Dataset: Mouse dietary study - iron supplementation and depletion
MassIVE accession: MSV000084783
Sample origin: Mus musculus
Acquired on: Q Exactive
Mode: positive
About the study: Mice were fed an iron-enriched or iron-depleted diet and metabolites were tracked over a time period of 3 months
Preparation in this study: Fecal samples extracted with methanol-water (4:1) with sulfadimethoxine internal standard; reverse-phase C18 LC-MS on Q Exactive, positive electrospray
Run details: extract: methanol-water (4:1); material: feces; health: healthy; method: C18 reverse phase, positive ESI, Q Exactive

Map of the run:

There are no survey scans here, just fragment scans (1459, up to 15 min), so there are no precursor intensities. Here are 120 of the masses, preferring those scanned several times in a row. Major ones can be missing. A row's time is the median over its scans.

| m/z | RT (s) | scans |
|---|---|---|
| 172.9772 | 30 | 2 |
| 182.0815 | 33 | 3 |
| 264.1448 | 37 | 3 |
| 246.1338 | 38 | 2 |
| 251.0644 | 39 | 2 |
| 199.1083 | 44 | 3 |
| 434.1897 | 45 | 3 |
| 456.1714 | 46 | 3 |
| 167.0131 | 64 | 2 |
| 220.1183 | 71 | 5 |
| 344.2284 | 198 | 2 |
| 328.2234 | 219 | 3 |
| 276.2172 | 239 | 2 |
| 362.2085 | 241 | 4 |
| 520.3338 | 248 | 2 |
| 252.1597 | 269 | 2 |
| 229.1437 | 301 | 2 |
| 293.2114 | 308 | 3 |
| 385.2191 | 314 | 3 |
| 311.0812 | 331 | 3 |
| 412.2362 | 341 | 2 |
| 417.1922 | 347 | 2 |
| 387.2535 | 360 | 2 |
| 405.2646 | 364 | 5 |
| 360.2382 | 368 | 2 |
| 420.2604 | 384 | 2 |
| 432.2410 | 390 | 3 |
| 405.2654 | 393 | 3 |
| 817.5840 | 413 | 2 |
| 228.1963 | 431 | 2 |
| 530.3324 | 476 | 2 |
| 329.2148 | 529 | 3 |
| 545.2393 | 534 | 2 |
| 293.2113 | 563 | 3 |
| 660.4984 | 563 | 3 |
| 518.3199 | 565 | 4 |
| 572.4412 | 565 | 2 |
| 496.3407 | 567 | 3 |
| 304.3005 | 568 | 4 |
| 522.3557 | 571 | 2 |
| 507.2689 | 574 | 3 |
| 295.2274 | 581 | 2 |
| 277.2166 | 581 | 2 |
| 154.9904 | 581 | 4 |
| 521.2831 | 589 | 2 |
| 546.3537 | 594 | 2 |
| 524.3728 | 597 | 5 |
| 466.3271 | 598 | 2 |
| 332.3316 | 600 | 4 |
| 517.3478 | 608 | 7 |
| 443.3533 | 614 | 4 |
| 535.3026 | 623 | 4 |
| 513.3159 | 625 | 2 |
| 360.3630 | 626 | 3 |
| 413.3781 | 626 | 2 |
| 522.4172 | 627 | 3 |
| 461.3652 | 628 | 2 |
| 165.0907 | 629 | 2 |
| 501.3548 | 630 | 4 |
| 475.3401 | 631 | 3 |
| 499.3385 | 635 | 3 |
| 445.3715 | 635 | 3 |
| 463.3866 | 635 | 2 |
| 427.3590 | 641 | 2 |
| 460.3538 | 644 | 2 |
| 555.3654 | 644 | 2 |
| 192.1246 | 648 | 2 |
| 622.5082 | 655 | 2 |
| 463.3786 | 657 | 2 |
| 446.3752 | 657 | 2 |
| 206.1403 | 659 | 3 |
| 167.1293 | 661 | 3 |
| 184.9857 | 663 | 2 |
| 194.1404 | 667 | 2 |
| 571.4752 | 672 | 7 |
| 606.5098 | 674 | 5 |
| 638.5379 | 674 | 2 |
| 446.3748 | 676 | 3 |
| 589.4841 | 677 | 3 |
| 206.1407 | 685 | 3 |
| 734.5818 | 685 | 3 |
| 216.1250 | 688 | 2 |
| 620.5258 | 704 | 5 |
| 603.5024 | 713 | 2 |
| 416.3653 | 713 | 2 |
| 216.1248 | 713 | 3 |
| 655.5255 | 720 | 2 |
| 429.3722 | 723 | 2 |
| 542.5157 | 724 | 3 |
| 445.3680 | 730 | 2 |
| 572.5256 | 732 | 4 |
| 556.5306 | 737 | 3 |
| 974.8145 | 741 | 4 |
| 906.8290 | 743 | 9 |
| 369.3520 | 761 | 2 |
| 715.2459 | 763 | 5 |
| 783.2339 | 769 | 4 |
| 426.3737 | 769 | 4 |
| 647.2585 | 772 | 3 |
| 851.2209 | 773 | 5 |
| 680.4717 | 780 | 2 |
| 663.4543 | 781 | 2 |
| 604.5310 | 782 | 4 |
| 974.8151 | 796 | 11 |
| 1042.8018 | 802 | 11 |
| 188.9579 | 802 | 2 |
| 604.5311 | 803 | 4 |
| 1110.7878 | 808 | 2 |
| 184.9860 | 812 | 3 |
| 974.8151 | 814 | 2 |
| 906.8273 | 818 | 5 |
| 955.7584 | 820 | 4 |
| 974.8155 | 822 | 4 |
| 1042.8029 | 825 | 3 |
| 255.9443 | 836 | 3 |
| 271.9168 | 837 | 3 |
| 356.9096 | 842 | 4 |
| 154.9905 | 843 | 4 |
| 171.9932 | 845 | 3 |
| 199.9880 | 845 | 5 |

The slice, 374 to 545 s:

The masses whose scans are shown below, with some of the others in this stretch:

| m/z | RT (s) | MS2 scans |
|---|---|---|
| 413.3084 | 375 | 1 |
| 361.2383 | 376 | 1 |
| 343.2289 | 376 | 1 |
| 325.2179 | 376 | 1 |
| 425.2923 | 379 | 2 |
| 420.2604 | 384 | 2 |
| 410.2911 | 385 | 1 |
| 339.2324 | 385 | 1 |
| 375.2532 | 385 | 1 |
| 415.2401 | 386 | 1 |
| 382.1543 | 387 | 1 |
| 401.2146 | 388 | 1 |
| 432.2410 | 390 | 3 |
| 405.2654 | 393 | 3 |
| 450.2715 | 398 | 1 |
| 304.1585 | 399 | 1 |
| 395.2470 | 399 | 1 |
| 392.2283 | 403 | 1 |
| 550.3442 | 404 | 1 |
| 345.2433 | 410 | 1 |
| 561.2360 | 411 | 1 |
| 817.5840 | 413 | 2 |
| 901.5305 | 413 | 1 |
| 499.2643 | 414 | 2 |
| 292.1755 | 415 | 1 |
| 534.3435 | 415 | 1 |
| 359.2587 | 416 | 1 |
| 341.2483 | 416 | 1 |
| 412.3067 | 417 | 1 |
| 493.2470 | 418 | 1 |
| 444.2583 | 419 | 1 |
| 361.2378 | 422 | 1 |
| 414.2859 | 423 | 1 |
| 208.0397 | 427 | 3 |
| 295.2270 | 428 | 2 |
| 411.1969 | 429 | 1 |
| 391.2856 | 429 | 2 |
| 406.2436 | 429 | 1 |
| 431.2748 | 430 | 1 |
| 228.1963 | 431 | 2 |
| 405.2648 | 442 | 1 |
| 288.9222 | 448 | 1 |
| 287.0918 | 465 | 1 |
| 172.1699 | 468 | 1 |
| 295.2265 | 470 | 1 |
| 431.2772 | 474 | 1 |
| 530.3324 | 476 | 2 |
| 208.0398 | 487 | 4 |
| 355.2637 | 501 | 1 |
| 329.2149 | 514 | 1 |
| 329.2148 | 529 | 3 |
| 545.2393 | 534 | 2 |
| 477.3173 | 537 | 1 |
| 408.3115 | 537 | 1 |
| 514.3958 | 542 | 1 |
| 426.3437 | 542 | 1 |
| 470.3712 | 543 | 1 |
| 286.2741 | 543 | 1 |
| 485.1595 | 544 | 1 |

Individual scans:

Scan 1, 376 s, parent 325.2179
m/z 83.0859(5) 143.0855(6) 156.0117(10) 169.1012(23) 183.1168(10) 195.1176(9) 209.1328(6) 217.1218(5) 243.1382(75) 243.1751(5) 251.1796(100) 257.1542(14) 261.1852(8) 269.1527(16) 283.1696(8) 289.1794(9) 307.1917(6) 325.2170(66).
Likely formula C22H32O4 ([M+H-2H2O]+, ion C22H29O2+).
Candidates for C22H32O4 [M+H-2H2O]+, with the chance of each: CCOC(=O)C1(C)CCCC2(C)c3ccc(C(C)(C)O)cc3C(O)CC12 (in silico) 0.13; something else 0.87
Peak assignments: m/z 83.0859 C6H11+; m/z 143.0855 C11H11+ (loss of C11H18O2); m/z 169.1012 C13H13+ (loss of C9H16O2); m/z 183.1168 C14H15+ (loss of C8H14O2); m/z 195.1176 C15H15+ (loss of C7H14O2); m/z 209.1328 C16H17+ (loss of C6H12O2); m/z 243.1382 C16H19O2+ (loss of C6H10); m/z 243.1751 C17H23O+ (loss of C5H6O); m/z 251.1796 C19H23+ (loss of C3H6O2); m/z 257.1542 C17H21O2+ (loss of C5H8); m/z 261.1852 C17H25O2+ (loss of C5H4); m/z 283.1696 C19H23O2+ (loss of C3H6); m/z 325.2170 C22H29O2+ (precursor)

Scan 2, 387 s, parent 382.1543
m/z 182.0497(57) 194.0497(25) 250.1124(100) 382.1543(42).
[M+H]+ of C16H23N5O4S, probably CSc1nc(NCC=C(C)C)c2ncn(C3OC(CO)C(O)C3O)c2n1. Class: Purine nucleosides.
Candidates for C16H23N5O4S [M+H]+, with the chance of each: CSc1nc(NCC=C(C)C)c2ncn(C3OC(CO)C(O)C3O)c2n1 0.77; something else 0.23
Peak assignments: m/z 250.1124 C11H16N5S+ from *n1cnc2c(NCC=C(C)C)nc(SC)nc21; m/z 382.1543 C16H24N5O4S+ (precursor)

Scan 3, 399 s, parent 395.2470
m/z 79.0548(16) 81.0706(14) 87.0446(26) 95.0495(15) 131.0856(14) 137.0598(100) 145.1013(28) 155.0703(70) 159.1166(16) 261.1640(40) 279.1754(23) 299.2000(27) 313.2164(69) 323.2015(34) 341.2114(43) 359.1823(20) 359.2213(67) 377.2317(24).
By mass alone: 145.1013 C11H13+, 131.0856 C10H11+, 95.0495 C6H7O+, 87.0446 C4H7O2+, 81.0706 C6H9+, 79.0548 C6H7+.

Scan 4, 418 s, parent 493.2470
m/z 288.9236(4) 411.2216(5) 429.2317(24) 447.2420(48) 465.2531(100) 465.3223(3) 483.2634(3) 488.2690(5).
Tentative formulas, best first: C30H34N2NaO3+, score 0.11. Neutral losses: CO to 465.2531, CH2O2 to 447.2420, CH2O2 + H2O to 429.2317.

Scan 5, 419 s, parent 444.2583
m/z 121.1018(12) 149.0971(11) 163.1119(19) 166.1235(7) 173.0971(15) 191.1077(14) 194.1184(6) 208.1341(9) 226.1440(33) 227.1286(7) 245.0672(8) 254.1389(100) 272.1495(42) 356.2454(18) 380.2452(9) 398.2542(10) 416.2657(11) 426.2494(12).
Likely formula C22H37NO8 ([M+H]+, ion C22H38NO8+).
Peak assignments: m/z 121.1018 C9H13+; m/z 149.0971 C10H13O+; m/z 163.1119 C11H15O+; m/z 166.1235 C10H16NO+; m/z 173.0971 C12H13O+; m/z 191.1077 C12H15O2+; m/z 194.1184 C11H16NO2+; m/z 208.1341 C12H18NO2+; m/z 226.1440 C12H20NO3+; m/z 227.1286 C12H19O4+; m/z 245.0672 C10H13O7+ (loss of C12H25NO); m/z 254.1389 C13H20NO4+ (loss of C9H18O4); m/z 272.1495 C13H22NO5+ (loss of C9H16O3); m/z 356.2454 C19H34NO5+ (loss of C3H4O3); m/z 380.2452 C21H34NO5+ (loss of CH2O2 + H2O); m/z 398.2542 C21H36NO6+ (loss of CH2O2); m/z 416.2657 C21H38NO7+ (loss of CO); m/z 426.2494 C22H36NO7+ (loss of H2O)

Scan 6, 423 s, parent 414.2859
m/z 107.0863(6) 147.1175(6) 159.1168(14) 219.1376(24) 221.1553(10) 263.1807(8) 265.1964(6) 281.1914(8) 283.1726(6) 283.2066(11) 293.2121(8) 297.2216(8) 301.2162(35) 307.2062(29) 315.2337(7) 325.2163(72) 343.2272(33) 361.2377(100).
Tentative formulas, best first: C22H40NO6+, score 0.64. Assuming C22H40NO6+: assigned ions: 361.2377 C22H33O4+, 343.2272 C22H31O3+, 325.2163 C22H29O2+, 315.2337 C21H31O2+, 301.2162 C20H29O2+, 297.2216 C21H29O+, 293.2121 C18H29O3+, 283.2066 C20H27O+, 281.1914 C20H25O+, 265.1964 C20H25+, 221.1553 C14H21O2+, 159.1168 C12H15+, 147.1175 C11H15+, 107.0863 C8H11+.

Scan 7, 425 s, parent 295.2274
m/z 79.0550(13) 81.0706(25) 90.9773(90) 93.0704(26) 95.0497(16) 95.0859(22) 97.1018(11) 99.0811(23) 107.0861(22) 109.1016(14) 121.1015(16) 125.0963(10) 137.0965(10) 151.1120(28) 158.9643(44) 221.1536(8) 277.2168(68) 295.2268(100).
The ion is C18H31O3+.
Peak assignments: m/z 79.0550 C6H7+; m/z 81.0706 C6H9+; m/z 93.0704 C7H9+; m/z 95.0497 C6H7O+; m/z 95.0859 C7H11+; m/z 97.1018 C7H13+ (loss of C11H18O3); m/z 99.0811 C6H11O+ (loss of C12H20O2); m/z 107.0861 C8H11+ (loss of C10H20O3); m/z 109.1016 C8H13+ (loss of C10H18O3); m/z 121.1015 C9H13+ (loss of C9H18O3); m/z 125.0963 C8H13O+ (loss of C10H18O2); m/z 137.0965 C9H13O+ (loss of C9H18O2); m/z 151.1120 C10H15O+ (loss of C8H16O2); m/z 221.1536 C14H21O2+ (loss of C4H10O); m/z 277.2168 C18H29O2+ (loss of H2O); m/z 295.2268 C18H31O3+ (precursor)

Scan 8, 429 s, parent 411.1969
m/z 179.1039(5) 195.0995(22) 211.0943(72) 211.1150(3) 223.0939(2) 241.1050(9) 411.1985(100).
Likely formula C19H32O8 ([M+Na]+, ion C19H32NaO8+).
Candidates for C19H32O8 [M+Na]+, with the chance of each: 9-(8-carboxyoctanoyloxymethoxy)-9-oxononanoic acid, O=C(O)CCCCCCCC(=O)OCOC(=O)CCCCCCCC(=O)O 0.11; something else 0.89
Peak assignments: m/z 179.1039 C9H16NaO2+; m/z 195.0995 C9H16NaO3+; m/z 211.0943 C9H16NaO4+; m/z 241.1050 C10H18NaO5+ (loss of C9H14O3); m/z 411.1985 C19H32NaO8+ (precursor)

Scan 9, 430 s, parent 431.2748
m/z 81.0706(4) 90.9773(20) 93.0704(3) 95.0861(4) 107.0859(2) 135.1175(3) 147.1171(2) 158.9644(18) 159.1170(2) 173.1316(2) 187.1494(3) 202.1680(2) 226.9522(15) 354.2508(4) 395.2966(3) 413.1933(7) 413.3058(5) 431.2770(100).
By mass alone: 159.1170 C12H15+, 147.1171 C11H15+, 135.1175 C10H15+, 107.0859 C8H11+, 95.0861 C7H11+, 93.0704 C7H9+, 81.0706 C6H9+.

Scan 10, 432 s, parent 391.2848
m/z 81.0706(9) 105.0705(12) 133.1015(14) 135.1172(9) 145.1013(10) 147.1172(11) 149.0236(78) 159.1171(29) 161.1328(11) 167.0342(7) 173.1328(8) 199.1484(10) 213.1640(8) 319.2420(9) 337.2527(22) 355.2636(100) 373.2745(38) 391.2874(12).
[M+H]+ of C24H38O4; probably 12-Ketolithocholic acid, CC(CCC(=O)O)C1CCC2C3CCC4CC(O)CCC4(C)C3CC(=O)C12C or a near isomer. Class: Steroids and steroid derivatives.
Candidates for C24H38O4 [M+H]+, with the chance of each: 12-Ketolithocholic acid, CC(CCC(=O)O)C1CCC2C3CCC4CC(O)CCC4(C)C3CC(=O)C12C 0.28; 3beta-Hydroxy-11-oxo-5beta-cholan-24-oic Acid, CC(CCC(=O)O)C1CCC2C3CCC4CC(O)CCC4(C)C3C(=O)CC12C 0.12; 3alpha,7beta-Dihydroxy-5beta-chol-22-en-24-oic Acid, CC(C=CC(=O)O)C1CCC2C3C(O)CC4CC(O)CCC4(C)C3CCC12C 0.06; 7beta-Hydroxy-12-oxo-5beta-cholan-24-oic Acid, CC(CCC(=O)O)C1CCC2C3C(O)CC4CCCCC4(C)C3CC(=O)C12C 0.05; something else 0.49
Peak assignments: m/z 81.0706 C6H9+; m/z 105.0705 C8H9+; m/z 133.1015 C10H13+; m/z 135.1172 C10H15+; m/z 145.1013 C11H13+; m/z 147.1172 C11H15+; m/z 149.0236 C8H5O3+; m/z 159.1171 C12H15+; m/z 161.1328 C12H17+; m/z 167.0342 C8H7O4+; m/z 173.1328 C13H17+; m/z 199.1484 C15H19+ (loss of C9H20O4); m/z 213.1640 C16H21+ (loss of C8H18O4); m/z 319.2420 C24H31+; m/z 337.2527 C24H33O+ (loss of 3 H2O); m/z 355.2636 C24H35O2+ (loss of 2 H2O); m/z 373.2745 C24H37O3+ (loss of H2O); m/z 391.2874 C24H39O4+ (precursor)

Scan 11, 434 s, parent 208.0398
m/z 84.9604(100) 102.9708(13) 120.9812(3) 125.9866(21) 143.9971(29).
Reads as calcium adduct ion (CaC7H10N3O2+).

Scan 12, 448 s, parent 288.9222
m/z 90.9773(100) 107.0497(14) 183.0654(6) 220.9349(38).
Reads as inorganic or metal-containing ion.

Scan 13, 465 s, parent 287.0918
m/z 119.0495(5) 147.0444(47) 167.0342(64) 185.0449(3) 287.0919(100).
[M+H]+ of C16H14O5, probably Sakuranetin, COc1cc(O)c2c(c1)OC(c1ccc(O)cc1)CC2=O. Class: Flavonoids.
Candidates for C16H14O5 [M+H]+, with the chance of each: Sakuranetin, COc1cc(O)c2c(c1)OC(c1ccc(O)cc1)CC2=O 0.74; something else 0.26
Peak assignments: m/z 119.0495 C8H7O+ (loss of C8H8O4); m/z 147.0444 C9H7O2+ (loss of C7H8O3); m/z 167.0342 C8H7O4+ (loss of C8H8O); m/z 287.0919 C16H15O5+ (precursor)

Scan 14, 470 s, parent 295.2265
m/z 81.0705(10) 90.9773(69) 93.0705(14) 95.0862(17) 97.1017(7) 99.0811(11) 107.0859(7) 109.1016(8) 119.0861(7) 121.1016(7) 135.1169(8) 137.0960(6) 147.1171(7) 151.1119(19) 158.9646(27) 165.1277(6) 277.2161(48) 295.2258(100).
Neutral losses: H2O to 277.2161. By mass alone: 147.1171 C11H15+, 135.1169 C10H15+, 121.1016 C9H13+, 119.0861 C9H11+, 109.1016 C8H13+, 107.0859 C8H11+, 99.0811 C6H11O+, 97.1017 C7H13+, 95.0862 C7H11+, 93.0705 C7H9+, 81.0705 C6H9+.

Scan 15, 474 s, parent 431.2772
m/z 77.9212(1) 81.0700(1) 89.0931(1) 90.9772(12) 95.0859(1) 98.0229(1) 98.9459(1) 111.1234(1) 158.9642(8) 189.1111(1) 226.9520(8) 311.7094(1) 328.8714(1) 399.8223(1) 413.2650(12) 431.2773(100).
Best ion formula, uncertain: C24H40NaO5+.

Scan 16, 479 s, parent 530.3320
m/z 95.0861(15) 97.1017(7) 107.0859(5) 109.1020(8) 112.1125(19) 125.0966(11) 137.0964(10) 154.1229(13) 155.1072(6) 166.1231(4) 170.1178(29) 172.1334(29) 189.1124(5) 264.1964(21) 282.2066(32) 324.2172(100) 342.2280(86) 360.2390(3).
Best ion formula, uncertain: C27H48NO9+.
Peak assignments: m/z 95.0861 C7H11+; m/z 97.1017 C7H13+; m/z 107.0859 C8H11+; m/z 109.1020 C8H13+; m/z 112.1125 C7H14N+; m/z 125.0966 C8H13O+; m/z 137.0964 C9H13O+; m/z 154.1229 C9H16NO+; m/z 155.1072 C9H15O2+; m/z 170.1178 C9H16NO2+; m/z 172.1334 C9H18NO2+; m/z 189.1124 C9H17O4+; m/z 264.1964 C16H26NO2+; m/z 282.2066 C16H28NO3+; m/z 324.2172 C18H30NO4+; m/z 342.2280 C18H32NO5+ (loss of C9H16O4)

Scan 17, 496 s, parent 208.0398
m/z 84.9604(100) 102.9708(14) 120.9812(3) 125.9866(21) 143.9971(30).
Reads as calcium adduct ion (CaC7H10N3O2+).

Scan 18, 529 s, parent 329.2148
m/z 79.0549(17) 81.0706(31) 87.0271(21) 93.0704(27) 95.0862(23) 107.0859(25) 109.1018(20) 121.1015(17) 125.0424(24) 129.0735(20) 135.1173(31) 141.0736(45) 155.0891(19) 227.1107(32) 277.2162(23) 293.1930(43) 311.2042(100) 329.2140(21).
Best ion formula, uncertain: C18H33O3S+.
Peak assignments: m/z 79.0549 C6H7+; m/z 81.0706 C6H9+; m/z 87.0271 C4H7S+; m/z 93.0704 C7H9+; m/z 95.0862 C7H11+; m/z 107.0859 C8H11+; m/z 109.1018 C8H13+; m/z 121.1015 C9H13+; m/z 125.0424 C7H9S+; m/z 129.0735 C7H13S+; m/z 135.1173 C10H15+ (loss of C8H18O3S); m/z 141.0736 C8H13S+ (loss of C10H20O3); m/z 155.0891 C9H15S+ (loss of C9H18O3); m/z 227.1107 C12H19O2S+ (loss of C6H14O); m/z 277.2162 C18H29O2+; m/z 311.2042 C18H31O2S+ (loss of H2O); m/z 329.2140 C18H33O3S+ (precursor)

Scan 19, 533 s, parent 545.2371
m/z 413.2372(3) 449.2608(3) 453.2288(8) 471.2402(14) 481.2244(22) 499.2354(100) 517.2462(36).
Tentative formulas, best first: C28H34N4NaO6+, score 0.10.

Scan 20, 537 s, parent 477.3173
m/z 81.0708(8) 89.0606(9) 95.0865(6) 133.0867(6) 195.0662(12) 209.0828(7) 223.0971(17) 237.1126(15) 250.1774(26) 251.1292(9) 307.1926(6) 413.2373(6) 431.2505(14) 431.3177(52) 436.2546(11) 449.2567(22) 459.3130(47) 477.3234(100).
By mass alone: 133.0867 C6H13O3+, 95.0865 C7H11+, 89.0606 C4H9O2+, 81.0708 C6H9+. Possible markers: 89.0606 (polyethylene glycol unit).

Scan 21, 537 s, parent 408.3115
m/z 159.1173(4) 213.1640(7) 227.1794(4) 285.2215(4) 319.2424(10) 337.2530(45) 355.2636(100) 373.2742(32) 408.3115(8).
Likely formula C24H38O4 ([M+NH4]+, ion C24H42NO4+). Class: Steroids and steroid derivatives.
Candidates for C24H38O4 [M+NH4]+, with the chance of each: 12alpha-hydroxy-3-oxo-5beta-cholan-24-oate, CC(CCC(=O)O)C1CCC2C3CCC4CC(=O)CCC4(C)C3CC(O)C12C 0.28; 7alpha-hydroxy-3-oxo-5beta-cholan-24-oate, CC(CCC(=O)O)C1CCC2C3C(O)CC4CC(=O)CCC4(C)C3CCC12C 0.21; CC(CCC(=O)O)C1CCC2C3CC(=O)C4CC(O)CCC4(C)C3CCC12C 0.03; something else 0.48
Peak assignments: m/z 213.1640 C16H21+; m/z 319.2424 C24H31+; m/z 337.2530 C24H33O+; m/z 355.2636 C24H35O2+ (loss of 2 H2O + NH3); m/z 373.2742 C24H37O3+ (loss of H2O + NH3); m/z 408.3115 C24H42NO4+ (precursor)

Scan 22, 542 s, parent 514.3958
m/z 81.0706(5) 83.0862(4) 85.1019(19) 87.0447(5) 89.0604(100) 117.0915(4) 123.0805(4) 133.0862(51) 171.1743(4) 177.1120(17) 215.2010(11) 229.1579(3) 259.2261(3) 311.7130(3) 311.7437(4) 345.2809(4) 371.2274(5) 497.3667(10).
[M+NH4]+ of C25H52O9; best candidate, uncertain: CCCCCCCCCOCCOCCOCCOCCOCCOCCOCCOCCO. Class: Organooxygen compounds.
Candidates for C25H52O9 [M+NH4]+, with the chance of each: CCCCCCCCCOCCOCCOCCOCCOCCOCCOCCOCCO 0.64; something else 0.36
Peak assignments: m/z 81.0706 C6H9+; m/z 85.1019 C6H13+; m/z 87.0447 C4H7O2+; m/z 89.0604 C4H9O2+; m/z 117.0915 C6H13O2+; m/z 123.0805 C8H11O+; m/z 133.0862 C6H13O3+; m/z 177.1120 C8H17O4+; m/z 215.2010 C13H27O2+; m/z 371.2274 C16H35O9+ (loss of C9H21N)

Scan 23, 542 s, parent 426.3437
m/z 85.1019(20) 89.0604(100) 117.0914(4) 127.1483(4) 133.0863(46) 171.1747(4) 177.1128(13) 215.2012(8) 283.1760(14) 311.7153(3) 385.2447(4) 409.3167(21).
[M+NH4]+ of C21H44O7; best candidate, uncertain: CCCCCCCCCOCCOCCOCCOCCOCCOCCO. Class: Organooxygen compounds.
Candidates for C21H44O7 [M+NH4]+, with the chance of each: CCCCCCCCCOCCOCCOCCOCCOCCOCCO 0.66; something else 0.34
Peak assignments: m/z 85.1019 C6H13+; m/z 89.0604 C4H9O2+; m/z 127.1483 C9H19+; m/z 133.0863 C6H13O3+; m/z 171.1747 C11H23O+; m/z 177.1128 C8H17O4+; m/z 215.2012 C13H27O2+; m/z 283.1760 C12H27O7+ (loss of C9H21N); m/z 409.3167 C21H45O7+ (loss of NH3)

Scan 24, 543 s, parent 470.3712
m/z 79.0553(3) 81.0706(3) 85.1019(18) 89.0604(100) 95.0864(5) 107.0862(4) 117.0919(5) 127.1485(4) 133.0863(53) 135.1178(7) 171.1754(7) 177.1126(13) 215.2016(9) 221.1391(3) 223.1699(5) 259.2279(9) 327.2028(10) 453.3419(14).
[M+NH4]+ of C23H48O8; best candidate, uncertain: CCCCCCCCCOCCOCCOCCOCCOCCOCCOCCO. Class: Organooxygen compounds.
Candidates for C23H48O8 [M+NH4]+, with the chance of each: CCCCCCCCCOCCOCCOCCOCCOCCOCCOCCO 0.61; something else 0.39
Peak assignments: m/z 85.1019 C6H13+; m/z 89.0604 C4H9O2+; m/z 95.0864 C7H11+; m/z 107.0862 C8H11+; m/z 117.0919 C6H13O2+; m/z 127.1485 C9H19+; m/z 133.0863 C6H13O3+; m/z 135.1178 C10H15+; m/z 171.1754 C11H23O+; m/z 177.1126 C8H17O4+; m/z 215.2016 C13H27O2+; m/z 223.1699 C14H23O2+; m/z 327.2028 C14H31O8+ (loss of C9H21N); m/z 453.3419 C23H49O8+ (loss of NH3)

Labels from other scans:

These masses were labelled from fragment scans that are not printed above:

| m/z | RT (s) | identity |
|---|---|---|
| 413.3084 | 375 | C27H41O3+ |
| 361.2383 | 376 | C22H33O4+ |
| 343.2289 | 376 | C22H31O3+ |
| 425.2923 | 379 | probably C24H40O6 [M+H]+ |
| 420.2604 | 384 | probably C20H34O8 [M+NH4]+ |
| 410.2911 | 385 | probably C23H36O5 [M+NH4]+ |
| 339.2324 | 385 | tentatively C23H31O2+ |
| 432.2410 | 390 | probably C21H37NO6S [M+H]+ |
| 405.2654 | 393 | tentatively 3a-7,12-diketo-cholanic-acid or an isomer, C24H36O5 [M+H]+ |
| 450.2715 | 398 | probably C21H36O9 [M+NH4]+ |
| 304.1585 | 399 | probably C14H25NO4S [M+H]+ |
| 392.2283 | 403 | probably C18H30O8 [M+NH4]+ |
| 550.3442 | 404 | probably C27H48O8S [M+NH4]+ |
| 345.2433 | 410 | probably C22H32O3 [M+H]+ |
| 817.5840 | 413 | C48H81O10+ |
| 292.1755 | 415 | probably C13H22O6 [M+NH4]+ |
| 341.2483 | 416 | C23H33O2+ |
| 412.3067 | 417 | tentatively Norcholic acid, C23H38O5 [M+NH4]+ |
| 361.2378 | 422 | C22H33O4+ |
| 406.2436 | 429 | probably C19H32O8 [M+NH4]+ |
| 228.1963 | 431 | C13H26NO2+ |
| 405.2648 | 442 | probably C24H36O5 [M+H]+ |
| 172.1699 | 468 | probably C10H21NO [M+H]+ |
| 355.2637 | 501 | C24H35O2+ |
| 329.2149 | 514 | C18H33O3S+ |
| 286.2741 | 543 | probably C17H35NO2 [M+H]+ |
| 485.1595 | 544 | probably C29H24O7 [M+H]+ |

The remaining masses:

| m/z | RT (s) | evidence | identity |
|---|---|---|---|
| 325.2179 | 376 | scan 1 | probably C22H32O4 [M+H-2H2O]+ |
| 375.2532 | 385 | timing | probably [M+H-H2O]+ of the molecule that gives 410.2911 (C23H36O5) |
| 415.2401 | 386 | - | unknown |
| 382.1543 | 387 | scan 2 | likely CSc1nc(NCC=C(C)C)c2ncn(C3OC(CO)C(O)C3O)c2n1, C16H23N5O4S [M+H]+ |
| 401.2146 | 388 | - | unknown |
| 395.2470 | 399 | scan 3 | unknown |
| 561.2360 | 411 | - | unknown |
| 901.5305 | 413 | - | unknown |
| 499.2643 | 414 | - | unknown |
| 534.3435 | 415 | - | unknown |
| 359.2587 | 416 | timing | probably [M+H-2H2O]+ of the molecule that gives 412.3067 (tentatively Norcholic acid) |
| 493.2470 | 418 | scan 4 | unknown |
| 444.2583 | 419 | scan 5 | probably C22H37NO8 [M+H]+ |
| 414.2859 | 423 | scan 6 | unknown |
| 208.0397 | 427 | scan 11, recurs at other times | probably a calcium adduct ion (perhaps background, or a peak's tail) |
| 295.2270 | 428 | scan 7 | C18H31O3+ |
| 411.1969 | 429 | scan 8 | probably C19H32O8 [M+Na]+ |
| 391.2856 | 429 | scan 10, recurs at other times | likely 12-Ketolithocholic acid or an isomer, C24H38O4 [M+H]+ (perhaps background, or a peak's tail) |
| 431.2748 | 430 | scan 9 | unknown |
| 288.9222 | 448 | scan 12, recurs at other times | probably an inorganic or metal-containing ion (perhaps background, or a peak's tail) |
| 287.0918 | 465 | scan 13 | likely Sakuranetin, C16H14O5 [M+H]+ |
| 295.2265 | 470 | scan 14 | unknown |
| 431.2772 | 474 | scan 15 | tentatively C24H40NaO5+ |
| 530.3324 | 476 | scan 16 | tentatively C27H48NO9+ |
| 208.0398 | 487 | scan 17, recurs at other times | probably a calcium adduct ion (perhaps background, or a peak's tail) |
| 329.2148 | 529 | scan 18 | tentatively C18H33O3S+ |
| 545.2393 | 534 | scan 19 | unknown |
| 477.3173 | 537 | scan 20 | unknown |
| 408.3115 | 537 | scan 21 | probably C24H38O4 [M+NH4]+ |
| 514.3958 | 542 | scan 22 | tentatively CCCCCCCCCOCCOCCOCCOCCOCCOCCOCCOCCO, C25H52O9 [M+NH4]+, usually a lab contaminant |
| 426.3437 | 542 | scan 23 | tentatively CCCCCCCCCOCCOCCOCCOCCOCCOCCO, C21H44O7 [M+NH4]+, usually a lab contaminant |
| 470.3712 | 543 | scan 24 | tentatively CCCCCCCCCOCCOCCOCCOCCOCCOCCOCCO, C23H48O8 [M+NH4]+, usually a lab contaminant |

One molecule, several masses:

- At 385 s, 2 masses probably come from one molecule, C23H36O5: 410.2911 [M+NH4]+ and 375.2532 [M+H-H2O]+.
- At 417 s, 2 masses probably come from one molecule, tentatively Norcholic acid (C23H38O5): 412.3067 [M+NH4]+ and 359.2587 [M+H-2H2O]+.